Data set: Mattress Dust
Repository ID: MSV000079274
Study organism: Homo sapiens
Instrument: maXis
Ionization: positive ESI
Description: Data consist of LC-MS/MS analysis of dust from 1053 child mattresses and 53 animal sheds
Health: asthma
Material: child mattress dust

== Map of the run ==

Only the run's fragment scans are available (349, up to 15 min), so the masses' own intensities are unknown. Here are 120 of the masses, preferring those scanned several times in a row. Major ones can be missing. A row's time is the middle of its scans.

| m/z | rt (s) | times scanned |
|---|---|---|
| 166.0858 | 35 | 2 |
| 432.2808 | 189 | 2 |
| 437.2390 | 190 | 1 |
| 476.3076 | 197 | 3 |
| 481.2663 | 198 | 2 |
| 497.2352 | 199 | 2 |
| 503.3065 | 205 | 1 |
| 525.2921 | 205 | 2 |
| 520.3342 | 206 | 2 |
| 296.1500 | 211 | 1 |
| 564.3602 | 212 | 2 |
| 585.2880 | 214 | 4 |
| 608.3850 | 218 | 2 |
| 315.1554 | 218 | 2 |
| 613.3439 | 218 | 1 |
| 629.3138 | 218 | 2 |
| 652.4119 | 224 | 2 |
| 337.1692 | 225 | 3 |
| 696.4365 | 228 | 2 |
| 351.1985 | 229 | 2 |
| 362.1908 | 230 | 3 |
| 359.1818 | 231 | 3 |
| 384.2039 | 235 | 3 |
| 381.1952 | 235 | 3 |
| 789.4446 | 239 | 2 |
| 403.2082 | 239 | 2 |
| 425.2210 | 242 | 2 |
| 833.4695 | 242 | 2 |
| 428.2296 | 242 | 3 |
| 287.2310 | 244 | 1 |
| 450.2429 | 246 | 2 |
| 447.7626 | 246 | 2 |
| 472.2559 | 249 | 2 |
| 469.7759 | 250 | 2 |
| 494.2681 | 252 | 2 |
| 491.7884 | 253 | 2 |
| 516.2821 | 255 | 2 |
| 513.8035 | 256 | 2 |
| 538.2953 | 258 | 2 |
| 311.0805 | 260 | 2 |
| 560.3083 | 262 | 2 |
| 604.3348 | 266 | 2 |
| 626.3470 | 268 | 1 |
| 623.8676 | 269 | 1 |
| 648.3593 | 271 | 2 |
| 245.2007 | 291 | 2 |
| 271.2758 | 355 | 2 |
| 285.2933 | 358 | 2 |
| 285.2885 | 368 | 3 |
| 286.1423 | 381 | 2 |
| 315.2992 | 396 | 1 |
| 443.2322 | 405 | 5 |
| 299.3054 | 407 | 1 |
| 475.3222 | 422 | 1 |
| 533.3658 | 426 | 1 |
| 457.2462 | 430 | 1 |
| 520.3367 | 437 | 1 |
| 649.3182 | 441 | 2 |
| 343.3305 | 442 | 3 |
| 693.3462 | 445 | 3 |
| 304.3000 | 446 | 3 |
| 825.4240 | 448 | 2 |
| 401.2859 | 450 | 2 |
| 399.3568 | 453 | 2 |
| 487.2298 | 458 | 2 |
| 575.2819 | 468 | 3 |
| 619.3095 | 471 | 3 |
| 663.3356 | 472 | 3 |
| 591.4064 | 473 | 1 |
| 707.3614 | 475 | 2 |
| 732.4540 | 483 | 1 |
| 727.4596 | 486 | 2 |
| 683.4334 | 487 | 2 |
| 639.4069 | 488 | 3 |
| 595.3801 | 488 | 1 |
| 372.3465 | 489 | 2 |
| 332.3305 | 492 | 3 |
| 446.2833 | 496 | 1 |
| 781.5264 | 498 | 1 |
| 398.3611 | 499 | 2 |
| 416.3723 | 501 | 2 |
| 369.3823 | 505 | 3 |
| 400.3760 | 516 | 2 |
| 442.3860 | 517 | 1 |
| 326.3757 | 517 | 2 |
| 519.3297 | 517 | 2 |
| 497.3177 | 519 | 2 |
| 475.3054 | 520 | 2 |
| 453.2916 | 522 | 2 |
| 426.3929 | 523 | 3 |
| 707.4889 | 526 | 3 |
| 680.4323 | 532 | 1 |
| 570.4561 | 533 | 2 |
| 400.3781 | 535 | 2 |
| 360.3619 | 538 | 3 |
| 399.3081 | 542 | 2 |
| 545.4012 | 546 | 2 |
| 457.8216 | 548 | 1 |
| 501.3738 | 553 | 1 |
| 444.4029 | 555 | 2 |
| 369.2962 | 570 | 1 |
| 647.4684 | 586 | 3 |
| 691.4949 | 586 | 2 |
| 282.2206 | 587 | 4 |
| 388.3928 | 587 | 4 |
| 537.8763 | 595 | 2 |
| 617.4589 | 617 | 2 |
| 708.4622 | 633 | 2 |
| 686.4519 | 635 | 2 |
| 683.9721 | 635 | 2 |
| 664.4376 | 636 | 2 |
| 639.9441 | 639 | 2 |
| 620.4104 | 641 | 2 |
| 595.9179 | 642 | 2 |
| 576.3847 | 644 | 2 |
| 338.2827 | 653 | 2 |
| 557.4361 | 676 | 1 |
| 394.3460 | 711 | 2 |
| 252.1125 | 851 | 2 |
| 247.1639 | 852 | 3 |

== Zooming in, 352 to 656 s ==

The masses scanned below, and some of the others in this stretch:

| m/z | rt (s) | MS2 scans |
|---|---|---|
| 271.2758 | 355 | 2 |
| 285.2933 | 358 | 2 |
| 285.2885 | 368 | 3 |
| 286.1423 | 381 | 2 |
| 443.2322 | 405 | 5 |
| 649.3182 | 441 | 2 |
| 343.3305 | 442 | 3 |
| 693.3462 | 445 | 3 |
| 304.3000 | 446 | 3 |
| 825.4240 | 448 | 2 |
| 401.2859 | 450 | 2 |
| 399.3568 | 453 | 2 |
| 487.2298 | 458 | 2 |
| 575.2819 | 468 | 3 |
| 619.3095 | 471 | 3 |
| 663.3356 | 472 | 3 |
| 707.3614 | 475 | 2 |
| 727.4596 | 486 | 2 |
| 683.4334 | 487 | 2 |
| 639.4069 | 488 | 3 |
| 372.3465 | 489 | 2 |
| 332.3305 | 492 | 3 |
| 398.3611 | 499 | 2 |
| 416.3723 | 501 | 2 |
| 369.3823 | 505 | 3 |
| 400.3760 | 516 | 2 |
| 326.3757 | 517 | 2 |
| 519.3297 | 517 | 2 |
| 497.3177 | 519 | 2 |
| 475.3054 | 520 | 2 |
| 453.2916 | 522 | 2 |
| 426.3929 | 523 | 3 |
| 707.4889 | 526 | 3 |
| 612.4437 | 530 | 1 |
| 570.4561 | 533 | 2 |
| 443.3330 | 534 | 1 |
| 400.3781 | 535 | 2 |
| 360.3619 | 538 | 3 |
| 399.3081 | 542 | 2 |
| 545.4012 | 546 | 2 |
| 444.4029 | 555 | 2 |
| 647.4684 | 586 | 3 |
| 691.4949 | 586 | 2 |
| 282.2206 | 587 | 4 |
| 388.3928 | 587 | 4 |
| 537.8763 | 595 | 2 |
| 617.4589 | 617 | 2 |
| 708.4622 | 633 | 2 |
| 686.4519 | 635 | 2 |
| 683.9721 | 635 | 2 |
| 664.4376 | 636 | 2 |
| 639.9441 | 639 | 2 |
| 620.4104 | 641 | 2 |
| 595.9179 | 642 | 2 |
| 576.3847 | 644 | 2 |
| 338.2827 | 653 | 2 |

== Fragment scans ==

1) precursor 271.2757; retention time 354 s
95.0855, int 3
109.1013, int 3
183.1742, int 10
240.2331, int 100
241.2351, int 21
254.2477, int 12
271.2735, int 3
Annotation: [M+H]+ of C16H34N2O; a weak lead is N-[3-(methylamino)propyl]dodecanamide, CCCCCCCCCCCC(=O)NCCCNC or something close to it. Confidence 0.66.
Fragment ions: 183.1742: C12H23O+ (C4H12N2 lost) | 240.2331: C15H30NO+ (CH5N lost) | 254.2477: C16H32NO+ (NH3 lost) | 271.2735: C16H35N2O+ (precursor)

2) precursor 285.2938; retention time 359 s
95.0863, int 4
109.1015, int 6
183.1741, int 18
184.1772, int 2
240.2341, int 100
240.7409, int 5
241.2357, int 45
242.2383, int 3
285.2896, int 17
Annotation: Likely N-[3-(Dimethylamino)propyl]dodecanamide, CCCCCCCCCCCC(=O)NCCCN(C)C or a close isomer (C17H36N2O, [M+H]+). Confidence 0.89.
Fragment ions: 109.1015: C8H13+ | 183.1741: C12H23O+ (C5H14N2 lost) | 240.2341: C15H30NO+ (C2H7N lost) | 285.2896: C17H37N2O+ (precursor)

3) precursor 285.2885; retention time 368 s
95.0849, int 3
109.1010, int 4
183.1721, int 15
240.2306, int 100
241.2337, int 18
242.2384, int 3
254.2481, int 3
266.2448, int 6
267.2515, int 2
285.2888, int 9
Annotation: Likely N-[3-(Dimethylamino)propyl]dodecanamide, CCCCCCCCCCCC(=O)NCCCN(C)C or a close isomer (C17H36N2O, [M+H]+). Confidence 0.89.
Fragment ions: 183.1721: C12H23O+ (C5H14N2 lost) | 240.2306: C15H30NO+ (C2H7N lost) | 285.2888: C17H37N2O+ (precursor)

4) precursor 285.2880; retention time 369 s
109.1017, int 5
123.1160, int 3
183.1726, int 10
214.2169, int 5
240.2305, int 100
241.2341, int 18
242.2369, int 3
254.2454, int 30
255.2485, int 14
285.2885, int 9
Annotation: Ion C17H37N2O+, likely [M+H]+ of C17H36N2O; structure open. A better scan would help confirm this. Confidence 0.81.
Structure candidates for C17H36N2O [M+H]+, most likely first: N-[3-(Dimethylamino)propyl]dodecanamide, CCCCCCCCCCCC(=O)NCCCN(C)C, p=0.28 | N-[2-(dimethylamino)ethyl]tridecanamide, CCCCCCCCCCCCC(=O)NCCN(C)C, p=0.16 | N-[3-(ethylamino)propyl]dodecanamide, CCCCCCCCCCCC(=O)NCCCNCC, p=0.09 | something else, p=0.47
Fragment ions: 109.1017: C8H13+ | 183.1726: C12H23O+ (C5H14N2 lost) | 214.2169: C13H28NO+ (C4H9N lost) | 240.2305: C15H30NO+ (C2H7N lost) | 254.2454: C16H32NO+ (CH5N lost) | 285.2885: C17H37N2O+ (precursor)

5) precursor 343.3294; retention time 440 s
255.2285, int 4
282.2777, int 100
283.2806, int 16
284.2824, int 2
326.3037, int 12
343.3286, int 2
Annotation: Ion C20H43N2O2+, likely [M+H]+ of C20H42N2O2; structure open. Confidence 0.99.
Fragment ions: 282.2777: C18H36NO+ (C2H7NO lost) | 326.3037: C20H40NO2+ (NH3 lost) | 343.3286: C20H43N2O2+ (precursor)

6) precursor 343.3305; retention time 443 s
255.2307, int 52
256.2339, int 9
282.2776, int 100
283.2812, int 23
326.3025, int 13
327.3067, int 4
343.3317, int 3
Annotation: Ion C20H43N2O2+, likely [M+H]+ of C20H42N2O2; structure open. Confidence 0.98.
Fragment ions: 255.2307: C16H31O2+ (C4H12N2 lost) | 282.2776: C18H36NO+ (C2H7NO lost) | 326.3025: C20H40NO2+ (NH3 lost) | 343.3317: C20H43N2O2+ (precursor)

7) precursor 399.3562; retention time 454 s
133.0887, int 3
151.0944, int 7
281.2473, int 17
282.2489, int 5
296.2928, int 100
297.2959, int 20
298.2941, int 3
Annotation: Likely pendecamaine, CCCCCCCCCCCCCCCC(=O)NCCC[N+](C)(C)CC(=O)[O-] or a close isomer (C23H46N2O3, [M+H]+). Confidence 0.79.
Fragment ions: 281.2473: C18H33O2+ (C5H14N2O lost) | 296.2928: C19H38NO+ (C4H9NO2 lost)

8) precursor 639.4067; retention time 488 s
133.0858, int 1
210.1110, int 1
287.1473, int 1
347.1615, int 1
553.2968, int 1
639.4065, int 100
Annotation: Tentatively Nonoxynol-9, CCCCCCCCCc1ccc(OCCOCCOCCOCCOCCOCCOCCOCCOCCO)cc1 (C33H60O10, [M+Na]+). Confidence 0.58.
Structure candidates for C33H60O10 [M+Na]+, most likely first: Nonoxynol-9, CCCCCCCCCc1ccc(OCCOCCOCCOCCOCCOCCOCCOCCOCCO)cc1, p=0.58 | something else, p=0.42
Fragment ions: 133.0858: C6H13O3+ | 553.2968: C27H46NaO10+ (C6H14 lost) | 639.4065: C33H60NaO10+ (precursor)

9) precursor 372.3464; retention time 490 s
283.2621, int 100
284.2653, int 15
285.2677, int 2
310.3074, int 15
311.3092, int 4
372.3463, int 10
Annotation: Ion C22H46NO3+, likely [M+H]+ of C22H45NO3; structure open. Confidence 0.82.
Structure candidates for C22H46NO3 [M]+, most likely first: 2-hexadecanoyloxyethyl-(2-hydroxyethyl)-dimethylazanium, CCCCCCCCCCCCCCCC(=O)OCC[N+](C)(C)CCO, p=0.11 | something else, p=0.89
Fragment ions: 283.2621: C18H35O2+ (C4H11NO lost) | 310.3074: C20H40NO+ (C2H6O2 lost) | 372.3463: C22H46NO3+ (precursor)

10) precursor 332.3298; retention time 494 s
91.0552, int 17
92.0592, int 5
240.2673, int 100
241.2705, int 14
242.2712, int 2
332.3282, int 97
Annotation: [M]+ of C23H42N; a weak lead is dodecyl-[(4-ethylphenyl)methyl]-dimethylazanium, CCCCCCCCCCCC[N+](C)(C)Cc1ccc(CC)cc1 or something close to it. A better scan would help confirm this. Confidence 0.54.
Fragment ions: 91.0552: C7H7+ | 240.2673: C16H34N+ (C7H8 lost) | 332.3282: C23H42N+ (precursor)

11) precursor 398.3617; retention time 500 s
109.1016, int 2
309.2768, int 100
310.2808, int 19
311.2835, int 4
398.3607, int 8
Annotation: [M]+ of C24H48NO3; a weak lead is CCCCCCCCC=CCCCCCCCC(=O)OCC[N+](C)(C)CCO or something close to it. Confidence 0.58.
Fragment ions: 309.2768: C20H37O2+ (C4H11NO lost) | 398.3607: C24H48NO3+ (precursor)

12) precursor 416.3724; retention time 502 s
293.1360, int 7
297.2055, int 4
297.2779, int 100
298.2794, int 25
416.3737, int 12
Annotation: Ion formula probably C24H50NO4+. Confidence 0.75.
Structure candidates for C24H50NO4 [M]+, most likely first: CCCCCCCCCCCCCCCCC(=O)OCC[N+](C)(CCO)CCO (in silico), p=0.11 | something else, p=0.89
Fragment ions: 297.2779: C19H37O2+ (C5H13NO2 lost) | 416.3737: C24H50NO4+ (precursor)

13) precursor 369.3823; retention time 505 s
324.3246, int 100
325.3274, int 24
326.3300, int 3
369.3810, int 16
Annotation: Likely Stearamidopropyl dimethylamine, CCCCCCCCCCCCCCCCCC(=O)NCCCN(C)C or a close isomer (C23H48N2O, [M+H]+). Confidence 0.80.
Fragment ions: 324.3246: C21H42NO+ (C2H7N lost) | 369.3810: C23H49N2O+ (precursor)

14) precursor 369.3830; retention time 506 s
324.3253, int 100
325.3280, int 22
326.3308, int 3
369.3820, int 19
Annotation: Likely Stearamidopropyl dimethylamine, CCCCCCCCCCCCCCCCCC(=O)NCCCN(C)C or a close isomer (C23H48N2O, [M+H]+). Confidence 0.80.
Fragment ions: 324.3253: C21H42NO+ (C2H7N lost) | 369.3820: C23H49N2O+ (precursor)

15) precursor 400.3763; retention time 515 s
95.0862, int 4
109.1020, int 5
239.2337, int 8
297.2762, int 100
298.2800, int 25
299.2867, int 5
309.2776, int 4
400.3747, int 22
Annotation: Ion C24H50NO3+, likely [M]+ of C24H50NO3; structure open. A better scan would help confirm this. Confidence 0.74.
Fragment ions: 109.1020: C8H13+ | 297.2762: C19H37O2+ (C5H13NO lost) | 400.3747: C24H50NO3+ (precursor)

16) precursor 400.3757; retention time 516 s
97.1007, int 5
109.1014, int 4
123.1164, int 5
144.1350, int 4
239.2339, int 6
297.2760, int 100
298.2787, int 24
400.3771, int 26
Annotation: Ion C24H50NO3+, likely [M]+ of C24H50NO3; structure open. A better scan would help confirm this. Confidence 0.82.
Structure candidates for C24H50NO3 [M]+, most likely first: 2-hydroxyethyl-dimethyl-(2-octadecanoyloxyethyl)azanium, CCCCCCCCCCCCCCCCCC(=O)OCC[N+](C)(C)CCO, p=0.46 | something else, p=0.54
Fragment ions: 97.1007: C7H13+ | 123.1164: C9H15+ | 239.2339: C16H31O+ (C8H19NO2 lost) | 297.2760: C19H37O2+ (C5H13NO lost) | 400.3771: C24H50NO3+ (precursor)

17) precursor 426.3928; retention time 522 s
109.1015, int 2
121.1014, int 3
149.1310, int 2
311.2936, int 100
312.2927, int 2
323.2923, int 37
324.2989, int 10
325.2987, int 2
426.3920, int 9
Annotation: Ion formula probably C26H52NO3+. Confidence 0.67.
Structure candidates for C26H52NO3 [M]+, most likely first: CCCCCCCCC=CCCCCCCCC(=O)OCCC[N+](C)(C)CCCO (in silico), p=0.08 | CCCCCCCCC=CCCCCCCCC(=O)OCCC[N+](C)(C)CC(C)O (in silico), p=0.03 | something else, p=0.89
Fragment ions: 311.2936: C20H39O2+ (C6H13NO lost) | 323.2923: C21H39O2+ (C5H13NO lost) | 426.3920: C26H52NO3+ (precursor)

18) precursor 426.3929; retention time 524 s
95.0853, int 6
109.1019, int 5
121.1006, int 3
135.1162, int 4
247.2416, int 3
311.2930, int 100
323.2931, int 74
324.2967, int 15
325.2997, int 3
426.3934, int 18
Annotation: Ion formula probably C26H52NO3+. Confidence 0.67.
Structure candidates for C26H52NO3 [M]+, most likely first: CCCCCCCCC=CCCCCCCCC(=O)OCCC[N+](C)(C)CCCO (in silico), p=0.08 | CCCCCCCCC=CCCCCCCCC(=O)OCCC[N+](C)(C)CC(C)O (in silico), p=0.03 | something else, p=0.89
Fragment ions: 95.0853: C7H11+ | 109.1019: C8H13+ | 135.1162: C10H15+ | 311.2930: C20H39O2+ (C6H13NO lost) | 323.2931: C21H39O2+ (C5H13NO lost) | 426.3934: C26H52NO3+ (precursor)

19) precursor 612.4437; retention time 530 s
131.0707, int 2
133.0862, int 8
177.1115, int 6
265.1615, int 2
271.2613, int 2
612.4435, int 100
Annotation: Candidate ion formulas, none certain: C34H62NO8+, score 0.26.

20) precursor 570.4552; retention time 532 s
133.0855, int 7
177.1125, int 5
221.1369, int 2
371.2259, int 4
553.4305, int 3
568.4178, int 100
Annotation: Ion C29H64NO9+, likely [M+NH4]+ of C29H60O9; structure open. Some main peaks are unassigned, so the spectrum may be mixed.

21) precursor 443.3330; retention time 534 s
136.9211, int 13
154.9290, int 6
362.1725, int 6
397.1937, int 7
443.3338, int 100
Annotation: Ion formula probably C23H48NaO6+. This ion alone may not settle the call.

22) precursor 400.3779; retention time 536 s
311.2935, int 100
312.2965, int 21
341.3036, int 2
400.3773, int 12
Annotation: [M]+ of C24H50NO3; a weak lead is 2-hydroxyethyl-dimethyl-(2-octadecanoyloxyethyl)azanium, CCCCCCCCCCCCCCCCCC(=O)OCC[N+](C)(C)CCO or something close to it. Confidence 0.59.
Fragment ions: 311.2935: C20H39O2+ (C4H11NO lost) | 400.3773: C24H50NO3+ (precursor)

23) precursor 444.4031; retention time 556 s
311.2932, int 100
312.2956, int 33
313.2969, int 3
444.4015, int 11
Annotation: Ion formula probably C26H54NO4+. Confidence 0.68.
Structure candidates for C26H54NO4 [M]+, most likely first: CCCCCCCCCCCCCCCCCC(=O)OCC[N+](C)(C)CCOCCO (in silico), p=0.11 | something else, p=0.89
Fragment ions: 311.2932: C20H39O2+ (C6H15NO2 lost) | 444.4015: C26H54NO4+ (precursor)

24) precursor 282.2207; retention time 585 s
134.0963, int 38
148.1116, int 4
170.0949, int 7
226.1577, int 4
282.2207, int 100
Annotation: [M+H]+ of C20H27N, probably DBDPA, CC(C)(C)c1ccc(Nc2ccc(C(C)(C)C)cc2)cc1. Confidence 0.80.
Structure candidates for C20H27N [M+H]+, most likely first: DBDPA, CC(C)(C)c1ccc(Nc2ccc(C(C)(C)C)cc2)cc1, p=0.80 | N-phenyl-4-(2,4,4-trimethylpentan-2-yl)aniline, CC(C)(C)CC(C)(C)c1ccc(Nc2ccccc2)cc1, p=0.07 | 4-butyl-N-(4-tert-butylphenyl)aniline, CCCCc1ccc(Nc2ccc(C(C)(C)C)cc2)cc1, p=0.06 | something else, p=0.07
Fragment ions: 134.0963: C9H12N+ (C11H16 lost) | 148.1116: C10H14N+ (piece *Nc1ccc(C(C)(C)C)cc1) | 170.0949: C12H12N+ (C8H16 lost) | 226.1577: C16H20N+ (piece *c1ccc(Nc2ccc(C(C)(C)C)cc2)cc1) | 282.2207: C20H28N+ (precursor)

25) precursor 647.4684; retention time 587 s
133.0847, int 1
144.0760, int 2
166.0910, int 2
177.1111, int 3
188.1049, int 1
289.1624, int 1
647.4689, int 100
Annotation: Ion formula probably C33H68NaO10+. A better scan would help confirm this. Confidence 0.73.
Structure candidates for C33H68O10 [M+Na]+, most likely first: CCCCCCCCCCCCCCCOCCOCCOCCOCCOCCOCCOCCOCCOCCO, p=0.15 | CCCCCCCCCCCCOCC(C)OCC(C)OCC(C)OCCOCCOCCOCCOCCOCCO, p=0.06 | CCCCCCCCCCCCCOCCOCCOCCOCCOCCOCCOCCOCCOCCOCC, p=0.05 | something else, p=0.74
Fragment ions: 133.0847: C6H13O3+ | 647.4689: C33H68NaO10+ (precursor)

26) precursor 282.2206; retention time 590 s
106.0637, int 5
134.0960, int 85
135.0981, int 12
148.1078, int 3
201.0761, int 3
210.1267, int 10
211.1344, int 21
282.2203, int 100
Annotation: Tentatively N-phenyl-4-(2,4,4-trimethylpentan-2-yl)aniline, CC(C)(C)CC(C)(C)c1ccc(Nc2ccccc2)cc1 (C20H27N, [M+H]+). Confidence 0.58. Likely class: Benzene and substituted derivatives.
Structure candidates for C20H27N [M+H]+, most likely first: N-phenyl-4-(2,4,4-trimethylpentan-2-yl)aniline, CC(C)(C)CC(C)(C)c1ccc(Nc2ccccc2)cc1, p=0.58 | DBDPA, CC(C)(C)c1ccc(Nc2ccc(C(C)(C)C)cc2)cc1, p=0.10 | 4-(2-methylheptan-2-yl)-N-phenylaniline, CCCCCC(C)(C)c1ccc(Nc2ccccc2)cc1, p=0.06 | something else, p=0.26
Fragment ions: 106.0637: C7H8N+ (C13H20 lost) | 134.0960: C9H12N+ (C11H16 lost) | 210.1267: C15H16N+ (C5H12 lost) | 282.2203: C20H28N+ (precursor)

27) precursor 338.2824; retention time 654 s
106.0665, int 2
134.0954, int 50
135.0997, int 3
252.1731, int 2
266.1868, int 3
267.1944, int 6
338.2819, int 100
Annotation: [M+H]+ of C24H35N, probably CC(C)(C)CC(C)(C)c1ccc(Nc2ccc(C(C)(C)C)cc2)cc1. Confidence 0.75. Likely class: Benzene and substituted derivatives.
Structure candidates for C24H35N [M+H]+, most likely first: CC(C)(C)CC(C)(C)c1ccc(Nc2ccc(C(C)(C)C)cc2)cc1, p=0.75 | something else, p=0.25
Fragment ions: 106.0665: C7H8N+ | 134.0954: C9H12N+ | 252.1731: C18H22N+ (C6H14 lost) | 338.2819: C24H36N+ (precursor)

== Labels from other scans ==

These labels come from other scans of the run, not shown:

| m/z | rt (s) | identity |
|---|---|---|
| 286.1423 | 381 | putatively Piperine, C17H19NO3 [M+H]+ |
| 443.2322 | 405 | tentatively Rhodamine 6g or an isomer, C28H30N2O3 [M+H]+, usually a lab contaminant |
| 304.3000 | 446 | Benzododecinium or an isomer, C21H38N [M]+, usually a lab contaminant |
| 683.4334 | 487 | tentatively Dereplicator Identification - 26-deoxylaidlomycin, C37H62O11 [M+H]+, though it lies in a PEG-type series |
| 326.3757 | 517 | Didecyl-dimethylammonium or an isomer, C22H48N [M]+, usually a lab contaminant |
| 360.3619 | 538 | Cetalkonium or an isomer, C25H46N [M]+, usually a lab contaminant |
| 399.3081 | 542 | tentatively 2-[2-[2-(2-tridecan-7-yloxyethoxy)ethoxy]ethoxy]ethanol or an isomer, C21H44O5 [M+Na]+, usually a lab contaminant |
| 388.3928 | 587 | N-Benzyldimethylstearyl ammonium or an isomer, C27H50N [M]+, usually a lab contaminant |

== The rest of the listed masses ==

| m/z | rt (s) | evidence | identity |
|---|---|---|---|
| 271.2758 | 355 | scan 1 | tentatively N-[3-(methylamino)propyl]dodecanamide or an isomer, C16H34N2O [M+H]+, usually a lab contaminant |
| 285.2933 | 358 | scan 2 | likely N-[3-(Dimethylamino)propyl]dodecanamide or an isomer, C17H36N2O [M+H]+, usually a lab contaminant |
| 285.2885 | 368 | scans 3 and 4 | likely N-[3-(Dimethylamino)propyl]dodecanamide or an isomer, C17H36N2O [M+H]+, usually a lab contaminant |
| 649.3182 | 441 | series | likely an ethoxylated polymer, in a series with steps of C2H4O |
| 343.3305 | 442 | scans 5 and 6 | probably C20H42N2O2 [M+H]+ |
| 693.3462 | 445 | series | likely an ethoxylated polymer, in a series with steps of C2H4O |
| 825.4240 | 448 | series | likely an ethoxylated polymer, in a series with steps of C2H4O |
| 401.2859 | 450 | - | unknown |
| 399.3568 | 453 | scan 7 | likely pendecamaine or an isomer, C23H46N2O3 [M+H]+, usually a lab contaminant |
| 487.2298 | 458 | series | likely an ethoxylated polymer, in a series with steps of C2H4O |
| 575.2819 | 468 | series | likely an ethoxylated polymer, in a series with steps of C2H4O |
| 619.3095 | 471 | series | likely an ethoxylated polymer, in a series with steps of C2H4O |
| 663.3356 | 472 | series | likely an ethoxylated polymer, in a series with steps of C2H4O |
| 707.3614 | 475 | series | likely an ethoxylated polymer, in a series with steps of C2H4O |
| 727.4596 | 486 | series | likely an ethoxylated polymer, in a series with steps of C2H4O |
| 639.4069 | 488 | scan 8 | tentatively Nonoxynol-9, C33H60O10 [M+Na]+, usually a lab contaminant |
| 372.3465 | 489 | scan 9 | probably C22H45NO3 [M+H]+ |
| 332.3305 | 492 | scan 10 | tentatively dodecyl-[(4-ethylphenyl)methyl]-dimethylazanium or an isomer, C23H42N [M]+, usually a lab contaminant |
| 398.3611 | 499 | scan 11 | tentatively CCCCCCCCC=CCCCCCCCC(=O)OCC[N+](C)(C)CCO or an isomer, C24H48NO3 [M]+, usually a lab contaminant |
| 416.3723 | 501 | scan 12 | tentatively C24H50NO4+ |
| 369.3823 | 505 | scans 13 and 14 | likely Stearamidopropyl dimethylamine or an isomer, C23H48N2O [M+H]+, usually a lab contaminant |
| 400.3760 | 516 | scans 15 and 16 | probably C24H50NO3 [M]+ |
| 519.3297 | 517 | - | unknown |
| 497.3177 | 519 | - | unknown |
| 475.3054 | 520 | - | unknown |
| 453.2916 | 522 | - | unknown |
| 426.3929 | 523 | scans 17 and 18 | tentatively C26H52NO3+ |
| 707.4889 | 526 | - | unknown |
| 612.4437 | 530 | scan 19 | unknown |
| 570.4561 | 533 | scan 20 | probably C29H60O9 [M+NH4]+ (the spectrum may be mixed) |
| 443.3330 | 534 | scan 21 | tentatively C23H48NaO6+ |
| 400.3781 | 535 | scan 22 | tentatively 2-hydroxyethyl-dimethyl-(2-octadecanoyloxyethyl)azanium or an isomer, C24H50NO3 [M]+, usually a lab contaminant |
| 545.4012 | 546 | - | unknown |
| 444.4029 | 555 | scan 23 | tentatively C26H54NO4+ |
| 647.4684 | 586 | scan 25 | tentatively C33H68NaO10+ |
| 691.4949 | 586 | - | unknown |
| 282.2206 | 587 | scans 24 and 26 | likely DBDPA, C20H27N [M+H]+, usually a lab contaminant |
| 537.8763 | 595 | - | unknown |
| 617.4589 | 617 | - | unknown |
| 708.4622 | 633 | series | likely an ethoxylated polymer, in a series with steps of C2H4O |
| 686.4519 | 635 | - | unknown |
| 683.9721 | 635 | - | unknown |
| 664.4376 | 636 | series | likely an ethoxylated polymer, in a series with steps of C2H4O |
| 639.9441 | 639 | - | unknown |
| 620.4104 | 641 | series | likely an ethoxylated polymer, in a series with steps of C2H4O |
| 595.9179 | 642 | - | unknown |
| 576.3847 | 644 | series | likely an ethoxylated polymer, in a series with steps of C2H4O |
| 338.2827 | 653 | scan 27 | likely CC(C)(C)CC(C)(C)c1ccc(Nc2ccc(C(C)(C)C)cc2)cc1, C24H35N [M+H]+, usually a lab contaminant |